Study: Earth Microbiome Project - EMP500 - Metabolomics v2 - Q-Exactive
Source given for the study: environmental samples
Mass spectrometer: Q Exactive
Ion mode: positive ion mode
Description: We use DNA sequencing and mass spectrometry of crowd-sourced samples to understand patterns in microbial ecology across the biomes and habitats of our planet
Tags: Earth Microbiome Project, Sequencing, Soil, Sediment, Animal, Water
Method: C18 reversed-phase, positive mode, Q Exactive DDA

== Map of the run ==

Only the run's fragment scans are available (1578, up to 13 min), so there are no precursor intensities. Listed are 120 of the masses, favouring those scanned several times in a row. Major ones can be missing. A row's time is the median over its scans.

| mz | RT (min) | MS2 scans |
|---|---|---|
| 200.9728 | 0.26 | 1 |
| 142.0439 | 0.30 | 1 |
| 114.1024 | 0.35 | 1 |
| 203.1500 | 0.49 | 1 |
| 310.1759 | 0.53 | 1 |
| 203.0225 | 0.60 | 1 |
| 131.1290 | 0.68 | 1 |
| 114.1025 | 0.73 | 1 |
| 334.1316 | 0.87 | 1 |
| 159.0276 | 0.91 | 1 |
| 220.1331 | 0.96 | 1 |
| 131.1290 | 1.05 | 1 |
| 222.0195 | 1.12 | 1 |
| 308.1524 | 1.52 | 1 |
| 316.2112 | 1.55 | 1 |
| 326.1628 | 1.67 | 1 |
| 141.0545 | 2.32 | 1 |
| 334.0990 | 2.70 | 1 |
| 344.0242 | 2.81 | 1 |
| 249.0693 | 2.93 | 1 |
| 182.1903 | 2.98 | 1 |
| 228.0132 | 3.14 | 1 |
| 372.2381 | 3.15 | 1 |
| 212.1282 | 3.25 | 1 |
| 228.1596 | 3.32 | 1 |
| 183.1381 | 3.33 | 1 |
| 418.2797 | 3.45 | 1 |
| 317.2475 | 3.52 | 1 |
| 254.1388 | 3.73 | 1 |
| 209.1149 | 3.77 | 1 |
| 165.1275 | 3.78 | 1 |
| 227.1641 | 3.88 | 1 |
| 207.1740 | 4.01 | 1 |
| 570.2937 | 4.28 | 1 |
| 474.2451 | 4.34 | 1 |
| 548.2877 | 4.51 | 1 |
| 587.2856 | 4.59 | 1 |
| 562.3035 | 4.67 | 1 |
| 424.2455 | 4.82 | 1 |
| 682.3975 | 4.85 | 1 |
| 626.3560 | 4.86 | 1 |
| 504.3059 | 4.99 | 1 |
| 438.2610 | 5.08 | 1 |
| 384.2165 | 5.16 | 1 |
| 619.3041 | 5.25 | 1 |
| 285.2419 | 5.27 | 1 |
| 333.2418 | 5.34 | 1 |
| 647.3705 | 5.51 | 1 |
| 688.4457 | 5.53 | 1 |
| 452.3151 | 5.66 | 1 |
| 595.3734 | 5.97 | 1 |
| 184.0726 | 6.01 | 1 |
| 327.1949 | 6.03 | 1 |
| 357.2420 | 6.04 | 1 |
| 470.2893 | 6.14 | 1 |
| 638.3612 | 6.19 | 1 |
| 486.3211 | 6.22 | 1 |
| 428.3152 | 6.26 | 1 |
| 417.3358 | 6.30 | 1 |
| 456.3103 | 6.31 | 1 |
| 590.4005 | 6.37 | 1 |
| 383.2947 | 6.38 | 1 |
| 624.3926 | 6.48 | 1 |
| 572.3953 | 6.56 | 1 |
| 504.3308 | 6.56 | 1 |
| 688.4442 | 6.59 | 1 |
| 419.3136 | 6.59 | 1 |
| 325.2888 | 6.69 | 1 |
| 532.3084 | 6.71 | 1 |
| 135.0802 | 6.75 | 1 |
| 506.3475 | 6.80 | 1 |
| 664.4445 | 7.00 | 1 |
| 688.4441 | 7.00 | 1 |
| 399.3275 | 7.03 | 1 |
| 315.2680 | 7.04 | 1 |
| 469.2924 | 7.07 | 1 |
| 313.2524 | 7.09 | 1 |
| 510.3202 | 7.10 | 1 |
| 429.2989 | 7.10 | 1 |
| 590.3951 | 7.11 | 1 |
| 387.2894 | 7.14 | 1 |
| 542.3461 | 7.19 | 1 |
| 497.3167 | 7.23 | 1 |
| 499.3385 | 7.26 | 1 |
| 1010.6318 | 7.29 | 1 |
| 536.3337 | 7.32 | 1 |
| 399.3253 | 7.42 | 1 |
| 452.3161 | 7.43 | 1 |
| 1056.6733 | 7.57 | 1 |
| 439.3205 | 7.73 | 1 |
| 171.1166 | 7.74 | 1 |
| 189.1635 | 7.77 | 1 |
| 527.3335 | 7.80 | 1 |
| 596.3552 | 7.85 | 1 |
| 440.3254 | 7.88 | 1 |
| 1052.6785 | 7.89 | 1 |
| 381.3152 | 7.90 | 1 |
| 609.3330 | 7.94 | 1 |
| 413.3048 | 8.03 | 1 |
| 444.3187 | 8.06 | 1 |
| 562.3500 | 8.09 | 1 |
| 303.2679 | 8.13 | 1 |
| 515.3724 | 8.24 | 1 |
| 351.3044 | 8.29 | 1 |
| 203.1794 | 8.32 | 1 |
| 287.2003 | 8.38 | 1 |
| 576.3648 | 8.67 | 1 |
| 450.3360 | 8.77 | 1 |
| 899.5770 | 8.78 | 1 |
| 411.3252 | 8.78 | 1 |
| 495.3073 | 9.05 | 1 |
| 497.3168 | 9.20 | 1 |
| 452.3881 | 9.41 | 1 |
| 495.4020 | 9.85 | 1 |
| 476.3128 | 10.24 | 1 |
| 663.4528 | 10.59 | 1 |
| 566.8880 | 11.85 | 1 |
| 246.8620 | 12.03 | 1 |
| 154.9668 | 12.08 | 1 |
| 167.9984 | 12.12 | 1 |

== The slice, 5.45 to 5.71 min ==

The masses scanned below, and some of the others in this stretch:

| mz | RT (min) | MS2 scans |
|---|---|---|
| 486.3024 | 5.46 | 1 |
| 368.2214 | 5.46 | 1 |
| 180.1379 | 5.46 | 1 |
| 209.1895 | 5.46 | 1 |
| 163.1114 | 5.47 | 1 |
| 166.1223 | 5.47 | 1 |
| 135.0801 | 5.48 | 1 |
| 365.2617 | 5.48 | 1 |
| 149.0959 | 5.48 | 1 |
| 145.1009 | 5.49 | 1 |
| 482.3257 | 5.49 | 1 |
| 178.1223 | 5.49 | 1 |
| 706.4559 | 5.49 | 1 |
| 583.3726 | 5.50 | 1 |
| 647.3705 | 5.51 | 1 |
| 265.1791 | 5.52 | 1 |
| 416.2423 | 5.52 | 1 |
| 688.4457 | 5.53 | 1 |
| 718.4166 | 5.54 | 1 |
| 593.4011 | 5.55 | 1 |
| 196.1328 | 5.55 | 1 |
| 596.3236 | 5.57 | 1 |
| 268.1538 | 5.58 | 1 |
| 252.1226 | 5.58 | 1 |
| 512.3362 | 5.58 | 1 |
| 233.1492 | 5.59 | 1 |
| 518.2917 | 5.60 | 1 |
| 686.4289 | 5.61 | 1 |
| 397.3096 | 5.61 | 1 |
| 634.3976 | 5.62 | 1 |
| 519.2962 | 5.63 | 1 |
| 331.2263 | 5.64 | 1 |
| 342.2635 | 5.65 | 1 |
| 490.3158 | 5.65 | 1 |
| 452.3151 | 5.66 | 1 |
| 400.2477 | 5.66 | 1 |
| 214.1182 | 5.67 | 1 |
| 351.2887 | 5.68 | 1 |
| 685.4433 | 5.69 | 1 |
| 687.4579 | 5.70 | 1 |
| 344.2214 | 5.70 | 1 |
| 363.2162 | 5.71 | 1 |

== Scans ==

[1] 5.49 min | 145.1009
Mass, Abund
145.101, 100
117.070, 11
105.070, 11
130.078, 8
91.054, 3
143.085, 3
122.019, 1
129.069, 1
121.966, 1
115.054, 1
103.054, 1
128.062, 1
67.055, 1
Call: The ion is C11H13+. Estimated probability 1.00.
Assigned peaks: 67.055 C5H7+ (C6H6 lost); 91.054 C7H7+ (C4H6 lost); 103.054 C8H7+ (C3H6 lost); 105.070 C8H9+ (C3H4 lost); 115.054 C9H7+ (C2H6 lost); 117.070 C9H9+ (C2H4 lost); 129.069 C10H9+ (CH4 lost); 130.078 C10H10+•; 145.101 C11H13+ (precursor)

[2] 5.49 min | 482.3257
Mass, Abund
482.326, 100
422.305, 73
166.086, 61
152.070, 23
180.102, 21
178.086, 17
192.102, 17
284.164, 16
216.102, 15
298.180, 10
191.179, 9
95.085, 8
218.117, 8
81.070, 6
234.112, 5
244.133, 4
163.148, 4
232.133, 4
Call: The ion is C30H44NO4+. Estimated probability 0.93.
Assigned peaks: 81.070 C6H9+; 95.085 C7H11+; 152.070 C8H10NO2+; 163.148 C12H19+; 166.086 C9H12NO2+; 178.086 C10H12NO2+; 180.102 C10H14NO2+; 191.179 C14H23+; 192.102 C11H14NO2+; 216.102 C13H14NO2+; 218.117 C13H16NO2+; 232.133 C14H18NO2+; 234.112 C13H16NO3+; 244.133 C15H18NO2+; 284.164 C18H22NO2+ (C12H22O2 lost); 298.180 C19H24NO2+ (C11H20O2 lost); 422.305 C28H40NO2+ (C2H4O2 lost); 482.326 C30H44NO4+ (precursor)

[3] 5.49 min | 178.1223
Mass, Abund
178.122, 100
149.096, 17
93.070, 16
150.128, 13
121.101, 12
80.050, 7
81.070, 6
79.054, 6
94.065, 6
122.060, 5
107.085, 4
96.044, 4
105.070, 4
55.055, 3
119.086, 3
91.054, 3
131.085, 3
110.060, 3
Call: The ion is C11H16NO+. Estimated probability 1.00.
Assigned peaks: 55.055 C4H7+ (C7H9NO lost); 79.054 C6H7+ (C5H9NO lost); 80.050 C5H6N+ (C6H10O lost); 81.070 C6H9+ (C5H7NO lost); 91.054 C7H7+ (C4H9NO lost); 93.070 C7H9+ (C4H7NO lost); 94.065 C6H8N+ (C5H8O lost); 96.044 C5H6NO+ (C6H10 lost); 105.070 C8H9+ (C3H7NO lost); 107.085 C8H11+ (C3H5NO lost); 110.060 C6H8NO+ (C5H8 lost); 119.086 C9H11+ (C2H5NO lost); 122.060 C7H8NO+ (C4H8 lost); 131.085 C10H11+ (CH5NO lost); 149.096 C10H13O+ (CH3N lost); 150.128 C10H16N+ (CO lost); 178.122 C11H16NO+ (precursor)

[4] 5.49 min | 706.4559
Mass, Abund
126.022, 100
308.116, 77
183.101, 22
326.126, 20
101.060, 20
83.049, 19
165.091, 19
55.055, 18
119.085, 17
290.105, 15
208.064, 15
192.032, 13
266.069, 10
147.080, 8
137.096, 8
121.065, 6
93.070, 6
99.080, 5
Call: Formula candidates: C36H68NO10S+, score 0.71. Assuming C36H68NO10S+: fragment formulas: 326.126 C12H24NO7S+, 308.116 C12H22NO6S+, 290.105 C12H20NO5S+, 266.069 C9H16NO6S+, 208.064 C7H14NO4S+, 192.032 C6H10NO4S+, 183.101 C10H15O3+, 165.091 C10H13O2+, 147.080 C10H11O+, 137.096 C9H13O+, 121.065 C8H9O+, 119.085 C9H11+, 101.060 C5H9O2+, 99.080 C6H11O+, 93.070 C7H9+, 83.049 C5H7O+, 55.055 C4H7+.

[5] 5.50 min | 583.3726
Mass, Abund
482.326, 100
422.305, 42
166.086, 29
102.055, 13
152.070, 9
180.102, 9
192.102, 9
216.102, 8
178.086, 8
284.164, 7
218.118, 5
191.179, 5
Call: Formula candidates: C34H51N2O6+, score 0.09. Low-mass fragments fit 152.070 C8H10NO2+, 102.055 C4H8NO2+.

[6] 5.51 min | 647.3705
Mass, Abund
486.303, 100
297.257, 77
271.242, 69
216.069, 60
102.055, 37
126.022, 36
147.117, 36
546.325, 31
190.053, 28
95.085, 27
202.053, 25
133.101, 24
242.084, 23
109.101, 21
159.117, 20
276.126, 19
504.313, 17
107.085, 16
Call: Low-mass fragments fit 159.117 C12H15+, 147.117 C11H15+, 109.101 C8H13+, 107.085 C8H11+, 102.055 C4H8NO2+, 95.085 C7H11+.

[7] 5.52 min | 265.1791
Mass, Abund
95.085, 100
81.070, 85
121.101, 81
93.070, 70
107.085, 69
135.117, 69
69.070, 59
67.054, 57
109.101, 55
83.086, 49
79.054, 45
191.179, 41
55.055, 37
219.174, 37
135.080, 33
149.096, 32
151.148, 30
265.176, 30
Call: The ion is C16H25O3+. Estimated probability 0.99.
Assigned peaks: 55.055 C4H7+; 67.054 C5H7+ (C11H18O3 lost); 69.070 C5H9+ (C11H16O3 lost); 79.054 C6H7+ (C10H18O3 lost); 81.070 C6H9+ (C10H16O3 lost); 83.086 C6H11+ (C10H14O3 lost); 93.070 C7H9+ (C9H16O3 lost); 95.085 C7H11+ (C9H14O3 lost); 107.085 C8H11+ (C8H14O3 lost); 109.101 C8H13+ (C8H12O3 lost); 135.080 C9H11O+ (C7H14O2 lost); 149.096 C10H13O+ (C6H12O2 lost); 151.148 C11H19+ (C5H6O3 lost); 191.179 C14H23+ (C2H2O3 lost); 219.174 C15H23O+ (CH2O2 lost)

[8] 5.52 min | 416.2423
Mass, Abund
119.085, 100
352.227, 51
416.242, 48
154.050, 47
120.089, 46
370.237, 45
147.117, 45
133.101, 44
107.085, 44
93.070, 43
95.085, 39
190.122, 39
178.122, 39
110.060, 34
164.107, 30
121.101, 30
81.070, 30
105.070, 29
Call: Likely formula C24H33NO5 ([M+H]+, ion C24H34NO5+). Estimated probability 0.84. Class: Prenol lipids.
Assigned peaks: 81.070 C6H9+; 93.070 C7H9+; 95.085 C7H11+; 105.070 C8H9+; 107.085 C8H11+; 110.060 C6H8NO+; 119.085 C9H11+; 147.117 C11H15+; 154.050 C7H8NO3+; 164.107 C10H14NO+; 178.122 C11H16NO+; 190.122 C12H16NO+; 352.227 C23H30NO2+ (CH2O2 + H2O lost); 370.237 C23H32NO3+ (CH2O2 lost); 416.242 C24H34NO5+ (precursor)
Structure candidates for C24H33NO5 [M+H]+, most likely first: CC(=CCCC1=CCN(CC(=O)O)C1=O)CCC=C(C)CCCC1=CCC(=O)OC1 (in silico) 0.11; not listed 0.89

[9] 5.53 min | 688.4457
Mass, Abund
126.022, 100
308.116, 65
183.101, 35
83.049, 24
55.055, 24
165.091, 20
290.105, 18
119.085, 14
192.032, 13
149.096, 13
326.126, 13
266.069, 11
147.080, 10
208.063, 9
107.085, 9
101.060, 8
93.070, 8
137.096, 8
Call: Formula candidates: C36H66NO9S+, score 0.59. Assuming C36H66NO9S+: peaks explained: 326.126 C12H24NO7S+, 308.116 C12H22NO6S+, 290.105 C12H20NO5S+, 266.069 C9H16NO6S+, 208.063 C7H14NO4S+, 192.032 C6H10NO4S+, 183.101 C10H15O3+, 165.091 C10H13O2+, 149.096 C10H13O+, 147.080 C10H11O+, 137.096 C9H13O+, 119.085 C9H11+, 107.085 C8H11+, 101.060 C5H9O2+, 93.070 C7H9+, 83.049 C5H7O+, 55.055 C4H7+.

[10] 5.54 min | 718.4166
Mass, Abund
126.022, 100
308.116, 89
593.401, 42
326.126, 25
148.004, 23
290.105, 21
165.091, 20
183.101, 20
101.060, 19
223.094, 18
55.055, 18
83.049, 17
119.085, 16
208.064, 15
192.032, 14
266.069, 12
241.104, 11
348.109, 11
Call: Low-mass fragments fit 119.085 C9H11+, 101.060 C5H9O2+, 83.049 C5H7O+, 55.055 C4H7+.

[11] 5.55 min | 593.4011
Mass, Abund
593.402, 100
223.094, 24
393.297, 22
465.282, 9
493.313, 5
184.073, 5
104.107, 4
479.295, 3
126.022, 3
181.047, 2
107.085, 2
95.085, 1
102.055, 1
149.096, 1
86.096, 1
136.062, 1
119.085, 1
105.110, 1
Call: Low-mass fragments fit 107.085 C8H11+, 104.107 C5H14NO+, 95.085 C7H11+. Commonly read as 104.107 (choline), though other structures fit.

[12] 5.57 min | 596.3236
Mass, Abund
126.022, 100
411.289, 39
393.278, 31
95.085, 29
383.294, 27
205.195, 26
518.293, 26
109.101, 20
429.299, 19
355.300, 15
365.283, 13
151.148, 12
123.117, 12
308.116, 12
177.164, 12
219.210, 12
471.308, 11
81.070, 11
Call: Tentative composition C31H50NO8S+. This ion alone may not settle the call. Estimated probability 0.51.
Assigned peaks: 81.070 C6H9+; 95.085 C7H11+; 109.101 C8H13+; 126.022 C2H8NO3S+; 151.148 C11H19+; 177.164 C13H21+; 205.195 C15H25+; 219.210 C16H27+; 308.116 C12H22NO6S+; 355.300 C25H39O+; 365.283 C26H37O+; 383.294 C26H39O2+; 393.278 C27H37O2+; 411.289 C27H39O3+ (C4H11NO5S lost); 429.299 C27H41O4+ (C4H9NO4S lost); 518.293 C29H44NO5S+ (C2H6O3 lost)

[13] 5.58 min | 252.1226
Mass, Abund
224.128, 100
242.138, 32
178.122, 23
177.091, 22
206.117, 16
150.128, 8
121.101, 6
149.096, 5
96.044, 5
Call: The ion is C13H18NO4+. Estimated probability 1.00.
Assigned peaks: 96.044 C5H6NO+ (C8H12O3 lost); 149.096 C10H13O+ (C3H5NO3 lost); 150.128 C10H16N+ (C3H2O4 lost); 177.091 C11H13O2+ (C2H5NO2 lost); 178.122 C11H16NO+ (C2H2O3 lost); 206.117 C12H16NO2+ (CH2O2 lost); 224.128 C12H18NO3+ (CO lost)

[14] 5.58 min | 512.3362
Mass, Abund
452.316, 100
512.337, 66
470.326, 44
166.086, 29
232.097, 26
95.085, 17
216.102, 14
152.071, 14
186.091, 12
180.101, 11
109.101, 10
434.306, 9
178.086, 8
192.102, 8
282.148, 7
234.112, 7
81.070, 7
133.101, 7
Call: Tentative composition C31H46NO5+. This scan alone may not settle the call. Estimated probability 0.63.
Assigned peaks: 81.070 C6H9+; 95.085 C7H11+; 109.101 C8H13+; 152.071 C8H10NO2+; 166.086 C9H12NO2+; 178.086 C10H12NO2+; 180.101 C10H14NO2+; 186.091 C12H12NO+; 192.102 C11H14NO2+; 216.102 C13H14NO2+; 232.097 C13H14NO3+; 234.112 C13H16NO3+; 282.148 C18H20NO2+; 434.306 C29H40NO2+ (C2H6O3 lost); 452.316 C29H42NO3+ (C2H4O2 lost); 470.326 C29H44NO4+ (C2H2O lost); 512.337 C31H46NO5+ (precursor)

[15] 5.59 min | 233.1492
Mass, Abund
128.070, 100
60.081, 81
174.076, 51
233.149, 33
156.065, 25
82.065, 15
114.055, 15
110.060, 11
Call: The ion is C10H21N2O4+. Estimated probability 1.00.
Assigned peaks: 60.081 C3H10N+ (C7H11NO4 lost); 82.065 C5H8N+ (C5H13NO4 lost); 110.060 C6H8NO+; 114.055 C5H8NO2+ (C5H13NO2 lost); 128.070 C6H10NO2+ (C4H11NO2 lost); 156.065 C7H10NO3+; 174.076 C7H12NO4+ (C3H9N lost); 233.149 C10H21N2O4+ (precursor)

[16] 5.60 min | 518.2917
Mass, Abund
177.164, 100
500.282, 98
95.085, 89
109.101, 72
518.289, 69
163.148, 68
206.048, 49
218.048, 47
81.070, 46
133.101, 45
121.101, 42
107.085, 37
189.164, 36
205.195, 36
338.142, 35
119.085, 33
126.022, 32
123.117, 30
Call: Formula candidates: C29H44NO5S+, score 0.60. Assuming C29H44NO5S+: fragment formulas: 500.282 C29H42NO4S+, 338.142 C17H24NO4S+, 218.048 C8H12NO4S+, 206.048 C7H12NO4S+, 205.195 C15H25+, 189.164 C14H21+, 177.164 C13H21+, 163.148 C12H19+, 126.022 C2H8NO3S+, 119.085 C9H11+, 109.101 C8H13+, 107.085 C8H11+, 95.085 C7H11+, 81.070 C6H9+. Neutral losses: H2O to 500.282.

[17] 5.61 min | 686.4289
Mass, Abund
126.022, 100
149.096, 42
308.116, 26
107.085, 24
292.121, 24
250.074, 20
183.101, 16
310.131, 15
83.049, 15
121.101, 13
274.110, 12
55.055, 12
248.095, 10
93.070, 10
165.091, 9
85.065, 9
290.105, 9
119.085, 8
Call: Formula candidates: C36H64NO9S+, score 0.09. Low-mass fragments fit 149.096 C10H13O+, 119.085 C9H11+, 107.085 C8H11+, 93.070 C7H9+, 85.065 C5H9O+, 83.049 C5H7O+, 55.055 C4H7+.

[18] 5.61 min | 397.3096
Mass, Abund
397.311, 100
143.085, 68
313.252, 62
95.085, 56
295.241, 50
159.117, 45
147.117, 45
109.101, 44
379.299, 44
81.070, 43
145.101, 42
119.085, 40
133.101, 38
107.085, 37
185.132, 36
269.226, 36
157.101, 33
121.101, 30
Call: The ion is C27H41O2+. Estimated probability 0.99.
Assigned peaks: 81.070 C6H9+; 95.085 C7H11+; 107.085 C8H11+; 109.101 C8H13+; 119.085 C9H11+; 143.085 C11H11+; 145.101 C11H13+; 147.117 C11H15+; 157.101 C12H13+; 159.117 C12H15+; 185.132 C14H17+; 269.226 C20H29+ (C7H12O2 lost); 295.241 C22H31+ (C5H10O2 lost); 313.252 C22H33O+ (C5H8O lost); 379.299 C27H39O+ (H2O lost); 397.311 C27H41O2+ (precursor)

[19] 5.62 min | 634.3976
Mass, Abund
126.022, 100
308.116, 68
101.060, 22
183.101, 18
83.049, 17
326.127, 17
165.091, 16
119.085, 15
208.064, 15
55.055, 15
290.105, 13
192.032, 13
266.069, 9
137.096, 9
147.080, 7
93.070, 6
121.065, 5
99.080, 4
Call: Formula candidates: C32H60NO9S+, score 0.09. Low-mass fragments fit 137.096 C9H13O+, 121.065 C8H9O+, 119.085 C9H11+, 101.060 C5H9O2+, 93.070 C7H9+, 83.049 C5H7O+, 55.055 C4H7+.

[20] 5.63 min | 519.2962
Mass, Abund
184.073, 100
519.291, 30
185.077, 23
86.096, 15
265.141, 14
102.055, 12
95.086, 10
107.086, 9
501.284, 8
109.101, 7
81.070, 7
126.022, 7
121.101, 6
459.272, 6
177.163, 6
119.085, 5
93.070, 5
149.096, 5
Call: Low-mass fragments fit 119.085 C9H11+, 109.101 C8H13+, 107.086 C8H11+, 102.055 C4H8NO2+, 95.086 C7H11+, 86.096 C5H12N+, 81.070 C6H9+.

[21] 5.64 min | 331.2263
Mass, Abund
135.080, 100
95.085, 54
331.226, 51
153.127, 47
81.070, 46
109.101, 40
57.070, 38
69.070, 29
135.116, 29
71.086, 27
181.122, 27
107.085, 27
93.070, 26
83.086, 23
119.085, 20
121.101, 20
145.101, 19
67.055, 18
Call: The ion is C21H31O3+. Estimated probability 1.00.
Assigned peaks: 57.070 C4H9+; 67.055 C5H7+; 69.070 C5H9+; 71.086 C5H11+; 81.070 C6H9+; 83.086 C6H11+; 93.070 C7H9+; 95.085 C7H11+; 107.085 C8H11+; 109.101 C8H13+; 119.085 C9H11+; 135.080 C9H11O+ (C12H20O2 lost); 145.101 C11H13+ (C10H18O3 lost); 153.127 C10H17O+ (C11H14O2 lost); 181.122 C11H17O2+ (C10H14O lost); 331.226 C21H31O3+ (precursor)

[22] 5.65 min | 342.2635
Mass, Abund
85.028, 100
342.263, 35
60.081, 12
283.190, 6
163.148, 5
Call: Level 3: CAR 12:1 | C19H35NO4 | [M+H]+.
Assigned peaks: 60.081 C3H10N+; 85.028 C4H5O2+; 163.148 C12H19+ (C7H17NO4 lost); 283.190 C16H27O4+ (C3H9N lost); 342.263 C19H36NO4+ (precursor)

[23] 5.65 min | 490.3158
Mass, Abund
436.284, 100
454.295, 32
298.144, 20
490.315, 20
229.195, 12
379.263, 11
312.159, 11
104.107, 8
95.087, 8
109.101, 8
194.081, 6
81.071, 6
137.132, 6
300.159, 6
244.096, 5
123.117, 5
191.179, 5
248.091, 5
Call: The ion is C28H44NO6+. Estimated probability 0.98.
Assigned peaks: 104.107 C5H14NO+; 109.101 C8H13+; 137.132 C10H17+; 191.179 C14H23+; 194.081 C10H12NO3+; 229.195 C17H25+; 244.096 C14H14NO3+; 248.091 C13H14NO4+; 300.159 C18H22NO3+ (C10H22O3 lost); 379.263 C26H35O2+; 436.284 C28H38NO3+ (3 H2O lost); 454.295 C28H40NO4+ (2 H2O lost); 490.315 C28H44NO6+ (precursor)

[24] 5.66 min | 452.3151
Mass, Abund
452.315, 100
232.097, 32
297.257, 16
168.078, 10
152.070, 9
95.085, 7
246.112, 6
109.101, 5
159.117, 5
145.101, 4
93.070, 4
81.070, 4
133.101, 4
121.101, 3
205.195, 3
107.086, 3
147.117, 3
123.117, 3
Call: The ion is C29H42NO3+. Estimated probability 0.95.
Assigned peaks: 81.070 C6H9+; 93.070 C7H9+; 95.085 C7H11+; 107.086 C8H11+; 109.101 C8H13+; 145.101 C11H13+; 147.117 C11H15+; 152.070 C8H10NO2+; 159.117 C12H15+; 168.078 C9H12O3+•; 205.195 C15H25+; 232.097 C13H14NO3+; 246.112 C14H16NO3+; 297.257 C22H33+ (C7H9NO3 lost); 452.315 C29H42NO3+ (precursor)

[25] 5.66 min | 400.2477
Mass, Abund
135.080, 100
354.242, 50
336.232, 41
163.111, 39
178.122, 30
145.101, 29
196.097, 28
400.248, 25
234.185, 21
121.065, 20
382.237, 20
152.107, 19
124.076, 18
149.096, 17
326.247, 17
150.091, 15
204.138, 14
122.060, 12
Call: The ion is C24H34NO4+. Estimated probability 1.00. Class: Prenol lipids.
Assigned peaks: 121.065 C8H9O+; 122.060 C7H8NO+; 124.076 C7H10NO+; 135.080 C9H11O+; 145.101 C11H13+; 149.096 C10H13O+; 150.091 C9H12NO+; 152.107 C9H14NO+; 163.111 C11H15O+; 178.122 C11H16NO+; 196.097 C10H14NO3+; 204.138 C13H18NO+ (C11H16O3 lost); 234.185 C15H24NO+ (C9H10O3 lost); 326.247 C22H32NO+ (C2H2O3 lost); 336.232 C23H30NO+ (CH2O2 + H2O lost); 354.242 C23H32NO2+ (CH2O2 lost); 382.237 C24H32NO3+ (H2O lost); 400.248 C24H34NO4+ (precursor)

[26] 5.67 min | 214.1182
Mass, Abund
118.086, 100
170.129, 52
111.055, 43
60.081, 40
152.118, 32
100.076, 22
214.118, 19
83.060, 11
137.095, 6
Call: The ion is C9H16N3O3+. Estimated probability 0.93. Class: Carboxylic acids and derivatives.
Assigned peaks: 60.081 C3H10N+ (C6H6N2O3 lost); 83.060 C4H7N2+ (C5H9NO3 lost); 100.076 C5H10NO+ (C4H6N2O2 lost); 111.055 C5H7N2O+ (C4H9NO2 lost); 118.086 C5H12NO2+ (C4H4N2O lost); 152.118 C8H14N3+ (CH2O3 lost); 170.129 C8H16N3O+ (CO2 lost); 214.118 C9H16N3O3+ (precursor)

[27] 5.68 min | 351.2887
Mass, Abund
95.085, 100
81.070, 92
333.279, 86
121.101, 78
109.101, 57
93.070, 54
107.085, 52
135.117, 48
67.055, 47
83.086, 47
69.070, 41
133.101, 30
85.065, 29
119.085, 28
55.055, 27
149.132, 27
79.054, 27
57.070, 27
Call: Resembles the [M+H]+ spectrum of FA 18:2;O (m/z 297.2424); the precursor differs by +C4H6. Formula C22H38O3, [M+H]+. The formula is firmer than the structure.
Assigned peaks: 55.055 C4H7+; 57.070 C4H9+; 67.055 C5H7+; 69.070 C5H9+; 79.054 C6H7+; 81.070 C6H9+; 83.086 C6H11+; 85.065 C5H9O+; 93.070 C7H9+; 95.085 C7H11+; 107.085 C8H11+; 109.101 C8H13+; 119.085 C9H11+; 149.132 C11H17+; 333.279 C22H37O2+ (H2O lost)

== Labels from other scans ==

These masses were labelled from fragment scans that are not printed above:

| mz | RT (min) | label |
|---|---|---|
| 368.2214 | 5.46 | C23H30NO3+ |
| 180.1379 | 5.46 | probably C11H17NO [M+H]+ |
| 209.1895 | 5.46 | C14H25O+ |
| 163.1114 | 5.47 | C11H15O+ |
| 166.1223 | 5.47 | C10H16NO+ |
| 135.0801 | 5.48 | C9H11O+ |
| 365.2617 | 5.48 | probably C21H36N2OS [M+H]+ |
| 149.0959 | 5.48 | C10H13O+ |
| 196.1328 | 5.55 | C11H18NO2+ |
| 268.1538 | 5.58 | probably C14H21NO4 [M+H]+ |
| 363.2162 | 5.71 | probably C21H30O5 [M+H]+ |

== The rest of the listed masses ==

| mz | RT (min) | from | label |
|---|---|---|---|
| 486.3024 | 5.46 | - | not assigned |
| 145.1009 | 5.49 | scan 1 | C11H13+ |
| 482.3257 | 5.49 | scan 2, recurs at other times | C30H44NO4+ (perhaps background, or a peak's tail) |
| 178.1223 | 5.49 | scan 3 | C11H16NO+ |
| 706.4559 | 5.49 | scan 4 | not assigned |
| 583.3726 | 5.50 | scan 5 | not assigned |
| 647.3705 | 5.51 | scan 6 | not assigned |
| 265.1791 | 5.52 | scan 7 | C16H25O3+ |
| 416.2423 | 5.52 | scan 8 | probably C24H33NO5 [M+H]+ |
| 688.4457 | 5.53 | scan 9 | not assigned |
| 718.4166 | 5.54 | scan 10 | not assigned |
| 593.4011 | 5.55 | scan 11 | not assigned |
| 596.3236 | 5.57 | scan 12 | tentatively C31H50NO8S+ |
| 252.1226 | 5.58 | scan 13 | C13H18NO4+ |
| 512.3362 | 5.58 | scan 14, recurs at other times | tentatively C31H46NO5+ (perhaps background, or a peak's tail) |
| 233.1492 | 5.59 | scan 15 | C10H21N2O4+ |
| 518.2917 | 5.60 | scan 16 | not assigned |
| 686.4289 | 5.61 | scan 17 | not assigned |
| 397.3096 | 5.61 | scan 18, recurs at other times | C27H41O2+ (perhaps background, or a peak's tail) |
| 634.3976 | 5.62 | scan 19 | not assigned |
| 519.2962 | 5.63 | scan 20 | not assigned |
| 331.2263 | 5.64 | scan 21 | C21H31O3+ |
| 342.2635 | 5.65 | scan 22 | CAR 12:1, C19H35NO4 [M+H]+ |
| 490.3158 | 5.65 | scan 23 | C28H44NO6+ |
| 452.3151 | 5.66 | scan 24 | C29H42NO3+ |
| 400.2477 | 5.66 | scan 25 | C24H34NO4+ |
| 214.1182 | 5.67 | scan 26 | C9H16N3O3+ |
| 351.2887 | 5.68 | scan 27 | probably C22H38O3 [M+H]+ |
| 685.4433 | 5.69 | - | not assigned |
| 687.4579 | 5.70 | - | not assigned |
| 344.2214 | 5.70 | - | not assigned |